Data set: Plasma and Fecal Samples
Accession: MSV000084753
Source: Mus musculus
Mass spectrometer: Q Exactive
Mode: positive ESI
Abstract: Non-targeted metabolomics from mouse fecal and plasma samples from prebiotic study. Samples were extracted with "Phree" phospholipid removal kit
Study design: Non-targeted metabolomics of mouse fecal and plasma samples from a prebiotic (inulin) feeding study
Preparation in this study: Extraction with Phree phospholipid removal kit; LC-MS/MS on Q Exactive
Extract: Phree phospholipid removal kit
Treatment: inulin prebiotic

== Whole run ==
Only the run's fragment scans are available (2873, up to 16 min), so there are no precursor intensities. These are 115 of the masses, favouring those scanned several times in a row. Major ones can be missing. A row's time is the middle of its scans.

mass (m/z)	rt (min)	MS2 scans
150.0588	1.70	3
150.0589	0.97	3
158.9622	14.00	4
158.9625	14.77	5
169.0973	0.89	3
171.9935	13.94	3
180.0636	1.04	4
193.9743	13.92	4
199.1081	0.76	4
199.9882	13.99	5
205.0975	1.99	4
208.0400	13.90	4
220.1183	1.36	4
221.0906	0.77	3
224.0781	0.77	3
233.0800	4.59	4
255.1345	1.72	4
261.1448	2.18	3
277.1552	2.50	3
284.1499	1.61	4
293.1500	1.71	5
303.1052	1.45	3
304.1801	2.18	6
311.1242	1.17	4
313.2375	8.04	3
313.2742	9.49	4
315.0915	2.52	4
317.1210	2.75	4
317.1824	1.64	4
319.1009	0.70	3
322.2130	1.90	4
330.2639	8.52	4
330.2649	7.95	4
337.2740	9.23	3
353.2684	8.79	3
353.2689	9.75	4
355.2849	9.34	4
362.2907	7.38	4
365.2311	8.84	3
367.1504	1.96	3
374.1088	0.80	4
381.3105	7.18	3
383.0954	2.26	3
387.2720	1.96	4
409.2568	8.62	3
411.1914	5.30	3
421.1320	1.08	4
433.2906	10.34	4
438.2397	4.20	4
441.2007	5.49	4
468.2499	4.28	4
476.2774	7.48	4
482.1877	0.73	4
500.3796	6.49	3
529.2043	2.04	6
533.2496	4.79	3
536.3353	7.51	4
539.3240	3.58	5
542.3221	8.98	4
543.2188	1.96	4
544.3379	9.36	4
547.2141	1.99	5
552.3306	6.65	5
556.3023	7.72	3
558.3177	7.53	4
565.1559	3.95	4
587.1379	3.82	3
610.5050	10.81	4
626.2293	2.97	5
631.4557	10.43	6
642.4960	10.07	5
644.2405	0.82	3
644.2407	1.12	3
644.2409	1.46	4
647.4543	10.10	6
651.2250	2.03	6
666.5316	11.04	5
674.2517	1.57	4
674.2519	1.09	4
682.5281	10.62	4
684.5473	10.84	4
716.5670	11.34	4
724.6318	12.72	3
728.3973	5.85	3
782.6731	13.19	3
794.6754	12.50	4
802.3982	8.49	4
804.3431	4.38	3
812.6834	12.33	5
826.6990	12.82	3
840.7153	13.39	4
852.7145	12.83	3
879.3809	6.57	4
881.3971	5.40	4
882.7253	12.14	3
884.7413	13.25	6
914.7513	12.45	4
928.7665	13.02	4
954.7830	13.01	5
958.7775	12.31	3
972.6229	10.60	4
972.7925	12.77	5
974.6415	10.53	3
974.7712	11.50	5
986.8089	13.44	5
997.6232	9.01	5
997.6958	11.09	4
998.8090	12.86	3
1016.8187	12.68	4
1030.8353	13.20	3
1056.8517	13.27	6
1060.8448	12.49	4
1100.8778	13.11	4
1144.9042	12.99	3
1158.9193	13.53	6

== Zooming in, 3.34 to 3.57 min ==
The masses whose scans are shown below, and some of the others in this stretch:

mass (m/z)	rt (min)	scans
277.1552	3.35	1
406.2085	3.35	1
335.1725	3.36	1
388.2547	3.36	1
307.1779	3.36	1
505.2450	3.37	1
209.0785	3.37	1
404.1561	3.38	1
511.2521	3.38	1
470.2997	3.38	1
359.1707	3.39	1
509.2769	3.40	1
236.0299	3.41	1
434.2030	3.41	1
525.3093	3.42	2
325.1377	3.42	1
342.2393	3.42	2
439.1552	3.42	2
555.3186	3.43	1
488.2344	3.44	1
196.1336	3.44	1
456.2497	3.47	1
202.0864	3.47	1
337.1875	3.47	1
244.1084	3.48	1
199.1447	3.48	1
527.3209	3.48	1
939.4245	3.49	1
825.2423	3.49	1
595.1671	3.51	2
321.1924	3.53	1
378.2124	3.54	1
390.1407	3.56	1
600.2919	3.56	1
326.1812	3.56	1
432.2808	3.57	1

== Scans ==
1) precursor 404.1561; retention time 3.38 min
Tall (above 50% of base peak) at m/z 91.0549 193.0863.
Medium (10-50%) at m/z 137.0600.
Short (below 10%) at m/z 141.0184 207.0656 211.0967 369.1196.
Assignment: C17H26NO10+; most likely C17H22O10 as [M+NH4]+. No structure assigned. Class: Organooxygen compounds.
Candidates for C17H22O10 [M+NH4]+, with the chance of each:
O=C(Cc1ccccc1)OCC(CO)OC1OC(C(=O)O)C(O)C(O)C1O (in silico) (0.07)
O=C(Cc1ccccc1)OCC(O)COC1OC(C(=O)O)C(O)C(O)C1O (in silico) (0.04)
something else (0.89)
Peak assignments:
91.0549 C7H7+
137.0600 C8H9O2+
141.0184 C6H5O4+
193.0863 C11H13O3+
207.0656 C11H11O4+ (loss of C6H15NO6)
211.0967 C11H15O4+ (loss of C6H11NO6)
369.1196 C17H21O9+ (loss of H2O + NH3)

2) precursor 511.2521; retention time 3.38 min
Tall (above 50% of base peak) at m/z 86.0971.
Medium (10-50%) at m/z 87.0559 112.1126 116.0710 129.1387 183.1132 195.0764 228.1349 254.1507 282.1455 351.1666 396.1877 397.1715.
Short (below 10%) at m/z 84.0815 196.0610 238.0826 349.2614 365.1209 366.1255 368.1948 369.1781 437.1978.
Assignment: Fragments with one fitting formula: 129.1387 C7H17N2+, 116.0710 C5H10NO2+, 112.1126 C7H14N+, 87.0559 C3H7N2O+, 86.0971 C5H12N+, 84.0815 C5H10N+. Ranked ion formulas (unconfirmed): C22H35N6O8+, score 0.11.

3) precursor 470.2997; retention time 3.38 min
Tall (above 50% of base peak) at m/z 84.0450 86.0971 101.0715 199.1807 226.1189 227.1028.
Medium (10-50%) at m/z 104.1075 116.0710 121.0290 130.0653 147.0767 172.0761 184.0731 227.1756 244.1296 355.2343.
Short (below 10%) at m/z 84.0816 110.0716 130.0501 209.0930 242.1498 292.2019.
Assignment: C22H40N5O6+; most likely C22H39N5O6 as [M+H]+. No structure assigned.
Peak assignments:
84.0450 C4H6NO+
84.0816 C5H10N+
86.0971 C5H12N+
101.0715 C4H9N2O+
104.1075 C5H14NO+
110.0716 C5H8N3+
116.0710 C5H10NO2+
121.0290 C7H5O2+
130.0501 C5H8NO3+
130.0653 C9H8N+
147.0767 C5H11N2O3+
172.0761 C11H10NO+
199.1807 C11H23N2O+
209.0930 C10H13N2O3+
226.1189 C10H16N3O3+
227.1028 C10H15N2O4+
227.1756 C12H23N2O2+
242.1498 C11H20N3O3+
244.1296 C10H18N3O4+
292.2019 C16H26N3O2+ (loss of C6H14N2O4)
355.2343 C17H31N4O4+ (loss of C5H9NO2)

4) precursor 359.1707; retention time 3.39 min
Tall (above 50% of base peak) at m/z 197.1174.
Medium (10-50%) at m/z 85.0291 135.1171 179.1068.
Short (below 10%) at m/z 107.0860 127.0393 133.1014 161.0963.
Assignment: [M+H]+ of C17H26O8; a weak lead is CC1(C)CC(OC2OC(CO)C(O)C(O)C2O)CC2(C)OC(=O)C=C12 or something close to it. Class: Organooxygen compounds.
Peak assignments:
85.0291 C4H5O2+
107.0860 C8H11+
127.0393 C6H7O3+
133.1014 C10H13+
135.1171 C10H15+
161.0963 C11H13O+ (loss of C6H14O7)
179.1068 C11H15O2+ (loss of C6H12O6)
197.1174 C11H17O3+ (loss of C6H10O5)

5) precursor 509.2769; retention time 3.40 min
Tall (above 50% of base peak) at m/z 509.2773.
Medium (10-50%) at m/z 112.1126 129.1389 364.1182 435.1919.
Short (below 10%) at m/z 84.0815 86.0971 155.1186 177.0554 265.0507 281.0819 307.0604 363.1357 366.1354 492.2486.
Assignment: C28H37N4O5+; most likely C28H36N4O5 as [M+H]+. No structure assigned.
Peak assignments:
84.0815 C5H10N+
86.0971 C5H12N+
112.1126 C7H14N+
129.1389 C7H17N2+
155.1186 C8H15N2O+
177.0554 C10H9O3+
281.0819 C17H13O4+
307.0604 C18H11O5+
363.1357 C21H19N2O4+ (loss of C7H18N2O)
364.1182 C21H18NO5+ (loss of C7H19N3)
366.1354 C21H20NO5+ (loss of C7H17N3)
435.1919 C25H27N2O5+ (loss of C3H10N2)
492.2486 C28H34N3O5+ (loss of NH3)
509.2773 C28H37N4O5+ (precursor)

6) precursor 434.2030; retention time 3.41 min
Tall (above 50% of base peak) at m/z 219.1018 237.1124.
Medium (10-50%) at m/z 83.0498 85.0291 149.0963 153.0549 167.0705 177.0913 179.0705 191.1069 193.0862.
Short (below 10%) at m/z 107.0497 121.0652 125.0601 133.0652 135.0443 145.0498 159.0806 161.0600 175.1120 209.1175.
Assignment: C19H32NO10+; most likely C19H28O10 as [M+NH4]+. No structure assigned.
Peak assignments:
83.0498 C5H7O+
85.0291 C4H5O2+
107.0497 C7H7O+
121.0652 C8H9O+
125.0601 C7H9O2+
133.0652 C9H9O+
135.0443 C8H7O2+
145.0498 C6H9O4+
149.0963 C10H13O+
153.0549 C8H9O3+
159.0806 C11H11O+
161.0600 C10H9O2+
167.0705 C9H11O3+
175.1120 C12H15O+
177.0913 C11H13O2+
179.0705 C10H11O3+
191.1069 C12H15O2+
193.0862 C11H13O3+
209.1175 C12H17O3+
219.1018 C13H15O3+
237.1124 C13H17O4+ (loss of C6H15NO6)

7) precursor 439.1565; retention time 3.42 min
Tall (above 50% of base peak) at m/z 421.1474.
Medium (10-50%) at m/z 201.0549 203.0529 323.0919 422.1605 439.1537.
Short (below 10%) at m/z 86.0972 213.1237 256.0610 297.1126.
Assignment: C19H28NaO10+; most likely C19H28O10 as [M+Na]+. No structure assigned. This ion alone may not settle the call.
Peak assignments:
201.0549 C12H9O3+
203.0529 C6H12NaO6+
297.1126 C18H17O4+
421.1474 C19H26NaO9+ (loss of H2O)
439.1537 C19H28NaO10+ (precursor)

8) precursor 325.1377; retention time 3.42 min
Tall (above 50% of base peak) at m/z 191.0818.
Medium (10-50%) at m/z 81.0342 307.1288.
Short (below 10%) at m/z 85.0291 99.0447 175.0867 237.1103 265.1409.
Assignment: Likely Quinoxalinedione + 2Methyl +, Cc1cc2[nH]c(=O)c(=O)n(CC(O)C(O)C(O)CO)c2cc1C (C15H20N2O6, [M+H]+). Class: Diazanaphthalenes.
Candidates for C15H20N2O6 [M+H]+, with the chance of each:
Quinoxalinedione + 2Methyl +, Cc1cc2[nH]c(=O)c(=O)n(CC(O)C(O)C(O)CO)c2cc1C (0.82)
something else (0.18)
Peak assignments:
81.0342 C5H5O+
85.0291 C4H5O2+
99.0447 C5H7O2+
175.0867 C10H11N2O+ (loss of C5H10O5)
191.0818 C10H11N2O2+ (piece *n1c(=O)c(=O)[nH]c2cc(C)c(C)cc21)
307.1288 C15H19N2O5+ (loss of H2O)

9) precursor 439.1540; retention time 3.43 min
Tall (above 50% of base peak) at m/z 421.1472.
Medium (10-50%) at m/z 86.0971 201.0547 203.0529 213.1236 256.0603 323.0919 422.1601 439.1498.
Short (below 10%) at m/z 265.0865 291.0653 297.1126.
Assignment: Fragments with one fitting formula: 86.0971 C5H12N+.

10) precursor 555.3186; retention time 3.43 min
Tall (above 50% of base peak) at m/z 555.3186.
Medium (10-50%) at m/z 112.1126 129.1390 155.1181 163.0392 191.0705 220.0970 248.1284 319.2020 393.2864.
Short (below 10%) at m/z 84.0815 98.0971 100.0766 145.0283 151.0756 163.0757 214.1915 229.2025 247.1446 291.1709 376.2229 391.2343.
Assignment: C30H43N4O6+; most likely C30H42N4O6 as [M+H]+. No structure assigned.
Peak assignments:
84.0815 C5H10N+
98.0971 C6H12N+
100.0766 C5H10NO+
112.1126 C7H14N+
129.1390 C7H17N2+
145.0283 C9H5O2+
151.0756 C9H11O2+
155.1181 C8H15N2O+
163.0392 C9H7O3+
163.0757 C10H11O2+
191.0705 C11H11O3+
214.1915 C11H24N3O+
220.0970 C12H14NO3+
229.2025 C11H25N4O+
247.1446 C14H19N2O2+
248.1284 C14H18NO3+
291.1709 C16H23N2O3+
319.2020 C18H27N2O3+
376.2229 C20H30N3O4+ (loss of C10H13NO2)
391.2343 C20H31N4O4+ (loss of C10H12O2)
393.2864 C21H37N4O3+ (loss of C9H6O3)
555.3186 C30H43N4O6+ (precursor)

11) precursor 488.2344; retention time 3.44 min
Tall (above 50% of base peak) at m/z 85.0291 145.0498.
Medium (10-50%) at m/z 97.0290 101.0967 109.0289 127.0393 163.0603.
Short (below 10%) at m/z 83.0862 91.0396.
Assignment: C19H38NO13+; most likely C19H34O13 as [M+NH4]+. No structure assigned. Class: Fatty Acyls.
Peak assignments:
83.0862 C6H11+
85.0291 C4H5O2+
91.0396 C3H7O3+
97.0290 C5H5O2+
101.0967 C6H13O+
109.0289 C6H5O2+
127.0393 C6H7O3+
145.0498 C6H9O4+
163.0603 C6H11O5+

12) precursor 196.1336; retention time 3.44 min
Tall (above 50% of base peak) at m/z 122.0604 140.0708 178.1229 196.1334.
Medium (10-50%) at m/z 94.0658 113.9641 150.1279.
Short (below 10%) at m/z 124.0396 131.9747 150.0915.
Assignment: Ion formula C11H18NO2+; adduct and structure open.
Peak assignments:
94.0658 C6H8N+ (loss of C5H10O2)
122.0604 C7H8NO+ (loss of C4H10O)
124.0396 C6H6NO2+ (loss of C5H12)
140.0708 C7H10NO2+ (loss of C4H8)
150.0915 C9H12NO+ (loss of C2H6O)
150.1279 C10H16N+ (loss of CH2O2)
178.1229 C11H16NO+ (loss of H2O)
196.1334 C11H18NO2+ (precursor)

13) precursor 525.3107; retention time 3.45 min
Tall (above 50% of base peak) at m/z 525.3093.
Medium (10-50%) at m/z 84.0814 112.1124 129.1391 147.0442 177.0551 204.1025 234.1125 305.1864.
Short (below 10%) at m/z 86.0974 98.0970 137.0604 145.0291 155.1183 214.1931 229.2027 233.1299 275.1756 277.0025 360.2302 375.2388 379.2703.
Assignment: [M+H]+ of C29H40N4O5; a weak lead is COc1cc(C=CC(=O)N(CCCNCCCCNCCCN)C(=O)C=Cc2ccc(O)cc2)ccc1O or something close to it.
Candidates for C29H40N4O5 [M+H]+, with the chance of each:
COc1cc(C=CC(=O)N(CCCNCCCCNCCCN)C(=O)C=Cc2ccc(O)cc2)ccc1O (0.35)
something else (0.65)
Peak assignments:
84.0814 C5H10N+
86.0974 C5H12N+
98.0970 C6H12N+
112.1124 C7H14N+
129.1391 C7H17N2+
137.0604 C8H9O2+
145.0291 C9H5O2+
147.0442 C9H7O2+
155.1183 C8H15N2O+
177.0551 C10H9O3+
204.1025 C12H14NO2+
229.2027 C11H25N4O+
233.1299 C13H17N2O2+
234.1125 C13H16NO3+
275.1756 C16H23N2O2+
305.1864 C17H25N2O3+
360.2302 C20H30N3O3+ (loss of C9H11NO2)
375.2388 C20H31N4O3+ (loss of C9H10O2)
379.2703 C20H35N4O3+ (loss of C9H6O2)
525.3093 C29H41N4O5+ (precursor)

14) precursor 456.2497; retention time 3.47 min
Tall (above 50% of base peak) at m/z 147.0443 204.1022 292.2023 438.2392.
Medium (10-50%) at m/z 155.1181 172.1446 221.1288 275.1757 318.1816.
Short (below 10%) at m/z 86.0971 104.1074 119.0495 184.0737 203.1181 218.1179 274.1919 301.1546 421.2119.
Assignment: C25H34N3O5+; most likely C25H33N3O5 as [M+H]+. No structure assigned.
Peak assignments:
86.0971 C5H12N+
104.1074 C5H14NO+
119.0495 C8H7O+
147.0443 C9H7O2+
155.1181 C8H15N2O+
172.1446 C8H18N3O+
203.1181 C12H15N2O+
204.1022 C12H14NO2+
218.1179 C13H16NO2+
221.1288 C12H17N2O2+
274.1919 C16H24N3O+ (loss of C9H10O4)
275.1757 C16H23N2O2+ (loss of C9H11NO3)
292.2023 C16H26N3O2+ (loss of C9H8O3)
301.1546 C17H21N2O3+ (loss of C8H13NO2)
318.1816 C17H24N3O3+ (loss of C8H10O2)
421.2119 C25H29N2O4+ (loss of H2O + NH3)
438.2392 C25H32N3O4+ (loss of H2O)

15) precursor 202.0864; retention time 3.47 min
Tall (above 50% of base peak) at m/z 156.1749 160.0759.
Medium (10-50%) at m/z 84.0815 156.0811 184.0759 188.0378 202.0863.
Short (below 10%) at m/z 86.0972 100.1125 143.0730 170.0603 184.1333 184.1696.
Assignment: Ion formula C12H12NO2+; adduct and structure open.
Peak assignments:
156.0811 C11H10N+ (loss of CH2O2)
160.0759 C10H10NO+ (loss of C2H2O)
170.0603 C11H8NO+ (loss of CH4O)
184.0759 C12H10NO+ (loss of H2O)
202.0863 C12H12NO2+ (precursor)

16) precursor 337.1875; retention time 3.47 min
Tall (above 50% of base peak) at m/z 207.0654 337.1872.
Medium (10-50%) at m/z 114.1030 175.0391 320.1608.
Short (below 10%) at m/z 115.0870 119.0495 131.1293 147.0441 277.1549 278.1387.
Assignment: [M+H]+ of C16H24N4O4; best candidate, uncertain: Sinapoylagmatine, COc1cc(C=CC(=O)NCCCCN=C(N)N)cc(OC)c1O. Class: Cinnamic acids and derivatives.
Candidates for C16H24N4O4 [M+H]+, with the chance of each:
Sinapoylagmatine, COc1cc(C=CC(=O)NCCCCN=C(N)N)cc(OC)c1O (0.64)
something else (0.36)
Peak assignments:
114.1030 C5H12N3+
115.0870 C5H11N2O+
119.0495 C8H7O+
131.1293 C5H15N4+
147.0441 C9H7O2+ (loss of C7H18N4O2)
175.0391 C10H7O3+ (loss of C6H18N4O)
207.0654 C11H11O4+ (loss of C5H14N4)
277.1549 C15H21N2O3+ (loss of CH4N2O)
278.1387 C15H20NO4+ (loss of CH5N3)
320.1608 C16H22N3O4+ (loss of NH3)
337.1872 C16H25N4O4+ (precursor)

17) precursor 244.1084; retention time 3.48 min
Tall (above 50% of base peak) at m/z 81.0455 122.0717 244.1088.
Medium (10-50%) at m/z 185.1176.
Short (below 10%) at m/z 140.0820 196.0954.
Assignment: C13H14N3O2+; most likely C13H13N3O2 as [M+H]+. No structure assigned.
Candidates for C13H13N3O2 [M+H]+, with the chance of each:
Cc1ncc(COC(=O)c2ccccc2)c(N)n1 (in silico) (0.20)
something else (0.80)
Peak assignments:
81.0455 C4H5N2+ (loss of C9H9NO2)
122.0717 C6H8N3+ (loss of C7H6O2)
140.0820 C6H10N3O+ (loss of C7H4O)
244.1088 C13H14N3O2+ (precursor)

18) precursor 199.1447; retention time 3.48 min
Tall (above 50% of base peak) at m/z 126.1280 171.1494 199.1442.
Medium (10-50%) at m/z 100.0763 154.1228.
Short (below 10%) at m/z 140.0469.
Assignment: Ion formula C10H19N2O2+; adduct and structure open.
Candidates for C10H18N2O2 [M+H]+, with the chance of each:
3,6-Diisopropylpiperazine-2,5-dione, CC(C)C1NC(=O)C(C(C)C)NC1=O (0.39)
3-ethyl-3-methyl-6-propan-2-ylpiperazine-2,5-dione, CCC1(C)NC(=O)C(C(C)C)NC1=O (0.04)
3-propan-2-yl-6-propylpiperazine-2,5-dione, CCCC1NC(=O)C(C(C)C)NC1=O (0.03)
something else (0.54)
Peak assignments:
100.0763 C5H10NO+ (loss of C5H9NO)
126.1280 C8H16N+ (loss of C2H3NO2)
154.1228 C9H16NO+ (loss of CH3NO)
171.1494 C9H19N2O+ (loss of CO)
199.1442 C10H19N2O2+ (precursor)

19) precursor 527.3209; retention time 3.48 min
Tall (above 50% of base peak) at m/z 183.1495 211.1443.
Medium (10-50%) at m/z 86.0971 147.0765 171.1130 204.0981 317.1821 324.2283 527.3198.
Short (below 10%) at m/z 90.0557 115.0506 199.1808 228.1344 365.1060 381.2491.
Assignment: [M+H]+ of C24H42N6O7; a weak lead is CC(C)CC(NC(=O)CNC(=O)C(CC(C)C)NC(=O)C1CCCN1)C(=O)NCC(=O)NC(C)C(=O)O or something close to it.
Peak assignments:
86.0971 C5H12N+
90.0557 C3H8NO2+
115.0506 C4H7N2O2+
147.0765 C5H11N2O3+
171.1130 C8H15N2O2+
183.1495 C10H19N2O+
199.1808 C11H23N2O+
204.0981 C7H14N3O4+
211.1443 C11H19N2O2+
228.1344 C10H18N3O3+
317.1821 C13H25N4O5+
324.2283 C17H30N3O3+
381.2491 C19H33N4O4+ (loss of C5H10N2O3)
527.3198 C24H43N6O7+ (precursor)

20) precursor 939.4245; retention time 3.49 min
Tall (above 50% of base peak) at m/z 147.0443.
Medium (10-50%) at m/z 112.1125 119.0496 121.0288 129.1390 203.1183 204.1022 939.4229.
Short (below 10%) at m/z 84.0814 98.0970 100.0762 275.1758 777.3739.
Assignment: Fragments with one fitting formula: 129.1390 C7H17N2+, 112.1125 C7H14N+, 98.0970 C6H12N+, 84.0814 C5H10N+.

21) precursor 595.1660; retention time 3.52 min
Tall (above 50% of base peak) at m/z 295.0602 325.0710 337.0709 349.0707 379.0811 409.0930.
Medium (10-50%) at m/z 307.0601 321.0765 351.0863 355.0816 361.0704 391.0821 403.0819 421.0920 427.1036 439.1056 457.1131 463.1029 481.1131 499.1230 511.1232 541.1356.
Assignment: Vicenin 2, C27H30O15, [M+H]+, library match (level 2). SMILES O=c1cc(-c2ccc(O)cc2)oc2c(C3OC(CO)C(O)C(O)C3O)c(O)c(C3OC(CO)C(O)C(O)C3O)c(O)c12 Could also be 5,7-dihydroxy-3-(4-hydroxyphenyl)-6,8-bis[3,4,5-trihydroxy-6-(hydroxymethyl)oxan-2-yl]chromen-4-one (O=c1c(-c2ccc(O)cc2)coc2c(C3OC(CO)C(O)C(O)C3O)c(O)c(C3OC(CO)C(O)C(O)C3O)c(O)c12). Belongs to Phenylpropanoids and polyketides > Flavonoids.
Peak assignments:
295.0602 C17H11O5+
307.0601 C18H11O5+
321.0765 C19H13O5+
325.0710 C18H13O6+
337.0709 C19H13O6+
351.0863 C20H15O6+
355.0816 C19H15O7+
427.1036 C22H19O9+ (loss of C5H12O6)
457.1131 C23H21O10+ (loss of C4H10O5)
463.1029 C25H19O9+
481.1131 C25H21O10+
499.1230 C25H23O11+
511.1232 C26H23O11+
541.1356 C27H25O12+ (loss of 3 H2O)

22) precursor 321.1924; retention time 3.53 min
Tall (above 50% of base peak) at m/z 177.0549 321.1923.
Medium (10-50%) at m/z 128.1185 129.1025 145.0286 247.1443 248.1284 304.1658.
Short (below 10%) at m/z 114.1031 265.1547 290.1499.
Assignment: C16H25N4O3+; most likely C16H24N4O3 as [M+H]+. No structure assigned. Class: Cinnamic acids and derivatives.
Candidates for C16H24N4O3 [M+H]+, with the chance of each:
CN=C(N)NCCCCNC(=O)C=Cc1ccc(O)c(OC)c1 (in silico) (0.20)
something else (0.80)
Peak assignments:
114.1031 C5H12N3+
128.1185 C6H14N3+ (loss of C10H11NO3)
129.1025 C6H13N2O+ (loss of C10H12N2O2)
145.0286 C9H5O2+ (loss of C7H20N4O)
177.0549 C10H9O3+ (loss of C6H16N4)
247.1443 C14H19N2O2+ (loss of C2H6N2O)
248.1284 C14H18NO3+ (loss of C2H7N3)
265.1547 C14H21N2O3+ (loss of C2H4N2)
290.1499 C15H20N3O3+ (loss of CH5N)
304.1658 C16H22N3O3+ (loss of NH3)
321.1923 C16H25N4O3+ (precursor)

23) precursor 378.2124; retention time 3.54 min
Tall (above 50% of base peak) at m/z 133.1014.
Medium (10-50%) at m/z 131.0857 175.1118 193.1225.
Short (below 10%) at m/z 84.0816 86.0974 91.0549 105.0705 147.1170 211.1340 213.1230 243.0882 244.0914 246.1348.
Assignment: C17H32NO8+; most likely C17H28O8 as [M+NH4]+. No structure assigned.
Peak assignments:
91.0549 C7H7+
105.0705 C8H9+
131.0857 C10H11+
133.1014 C10H13+
147.1170 C11H15+
175.1118 C12H15O+
193.1225 C12H17O2+
211.1340 C12H19O3+ (loss of C5H13NO5)
246.1348 C11H20NO5+ (loss of C6H12O3)

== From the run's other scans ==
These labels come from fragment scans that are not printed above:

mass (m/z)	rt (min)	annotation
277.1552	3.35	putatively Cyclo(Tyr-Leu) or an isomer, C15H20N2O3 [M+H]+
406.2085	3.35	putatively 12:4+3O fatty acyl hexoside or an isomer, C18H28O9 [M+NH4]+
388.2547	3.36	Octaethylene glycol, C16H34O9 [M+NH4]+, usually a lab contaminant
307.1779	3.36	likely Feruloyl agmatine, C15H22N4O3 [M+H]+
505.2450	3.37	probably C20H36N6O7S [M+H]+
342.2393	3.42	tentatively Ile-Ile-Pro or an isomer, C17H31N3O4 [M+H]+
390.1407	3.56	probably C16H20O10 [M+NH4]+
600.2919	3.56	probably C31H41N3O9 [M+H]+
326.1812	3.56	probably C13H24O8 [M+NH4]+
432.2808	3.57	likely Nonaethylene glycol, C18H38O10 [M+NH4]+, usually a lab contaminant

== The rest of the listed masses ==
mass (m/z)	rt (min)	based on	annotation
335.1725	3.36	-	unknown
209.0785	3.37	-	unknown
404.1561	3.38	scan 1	probably C17H22O10 [M+NH4]+
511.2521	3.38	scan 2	unknown
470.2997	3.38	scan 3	probably C22H39N5O6 [M+H]+
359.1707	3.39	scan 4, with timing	tentatively CC1(C)CC(OC2OC(CO)C(O)C(O)C2O)CC2(C)OC(=O)C=C12 or an isomer, C17H26O8 [M+H]+, though it may just be [M+Na]+ of the molecule that gives 337.1875 (tentatively Sinapoylagmatine)
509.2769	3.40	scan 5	probably C28H36N4O5 [M+H]+
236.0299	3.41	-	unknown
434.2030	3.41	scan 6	probably C19H28O10 [M+NH4]+
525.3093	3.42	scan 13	tentatively COc1cc(C=CC(=O)N(CCCNCCCCNCCCN)C(=O)C=Cc2ccc(O)cc2)ccc1O or an isomer, C29H40N4O5 [M+H]+
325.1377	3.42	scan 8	likely Quinoxalinedione + 2Methyl +, C15H20N2O6 [M+H]+
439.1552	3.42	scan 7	probably C19H28O10 [M+Na]+
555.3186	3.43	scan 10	probably C30H42N4O6 [M+H]+
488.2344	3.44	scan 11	probably C19H34O13 [M+NH4]+
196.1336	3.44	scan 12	C11H18NO2+
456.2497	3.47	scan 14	probably C25H33N3O5 [M+H]+
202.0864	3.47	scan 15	C12H12NO2+
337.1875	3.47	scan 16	tentatively Sinapoylagmatine, C16H24N4O4 [M+H]+
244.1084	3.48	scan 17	probably C13H13N3O2 [M+H]+
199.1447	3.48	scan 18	C10H19N2O2+
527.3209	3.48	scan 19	tentatively CC(C)CC(NC(=O)CNC(=O)C(CC(C)C)NC(=O)C1CCCN1)C(=O)NCC(=O)NC(C)C(=O)O or an isomer, C24H42N6O7 [M+H]+
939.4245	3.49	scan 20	unknown
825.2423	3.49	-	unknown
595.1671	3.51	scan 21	putatively Vicenin 2 or an isomer, C27H30O15 [M+H]+
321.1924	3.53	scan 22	probably C16H24N4O3 [M+H]+
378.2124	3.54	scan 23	probably C17H28O8 [M+NH4]+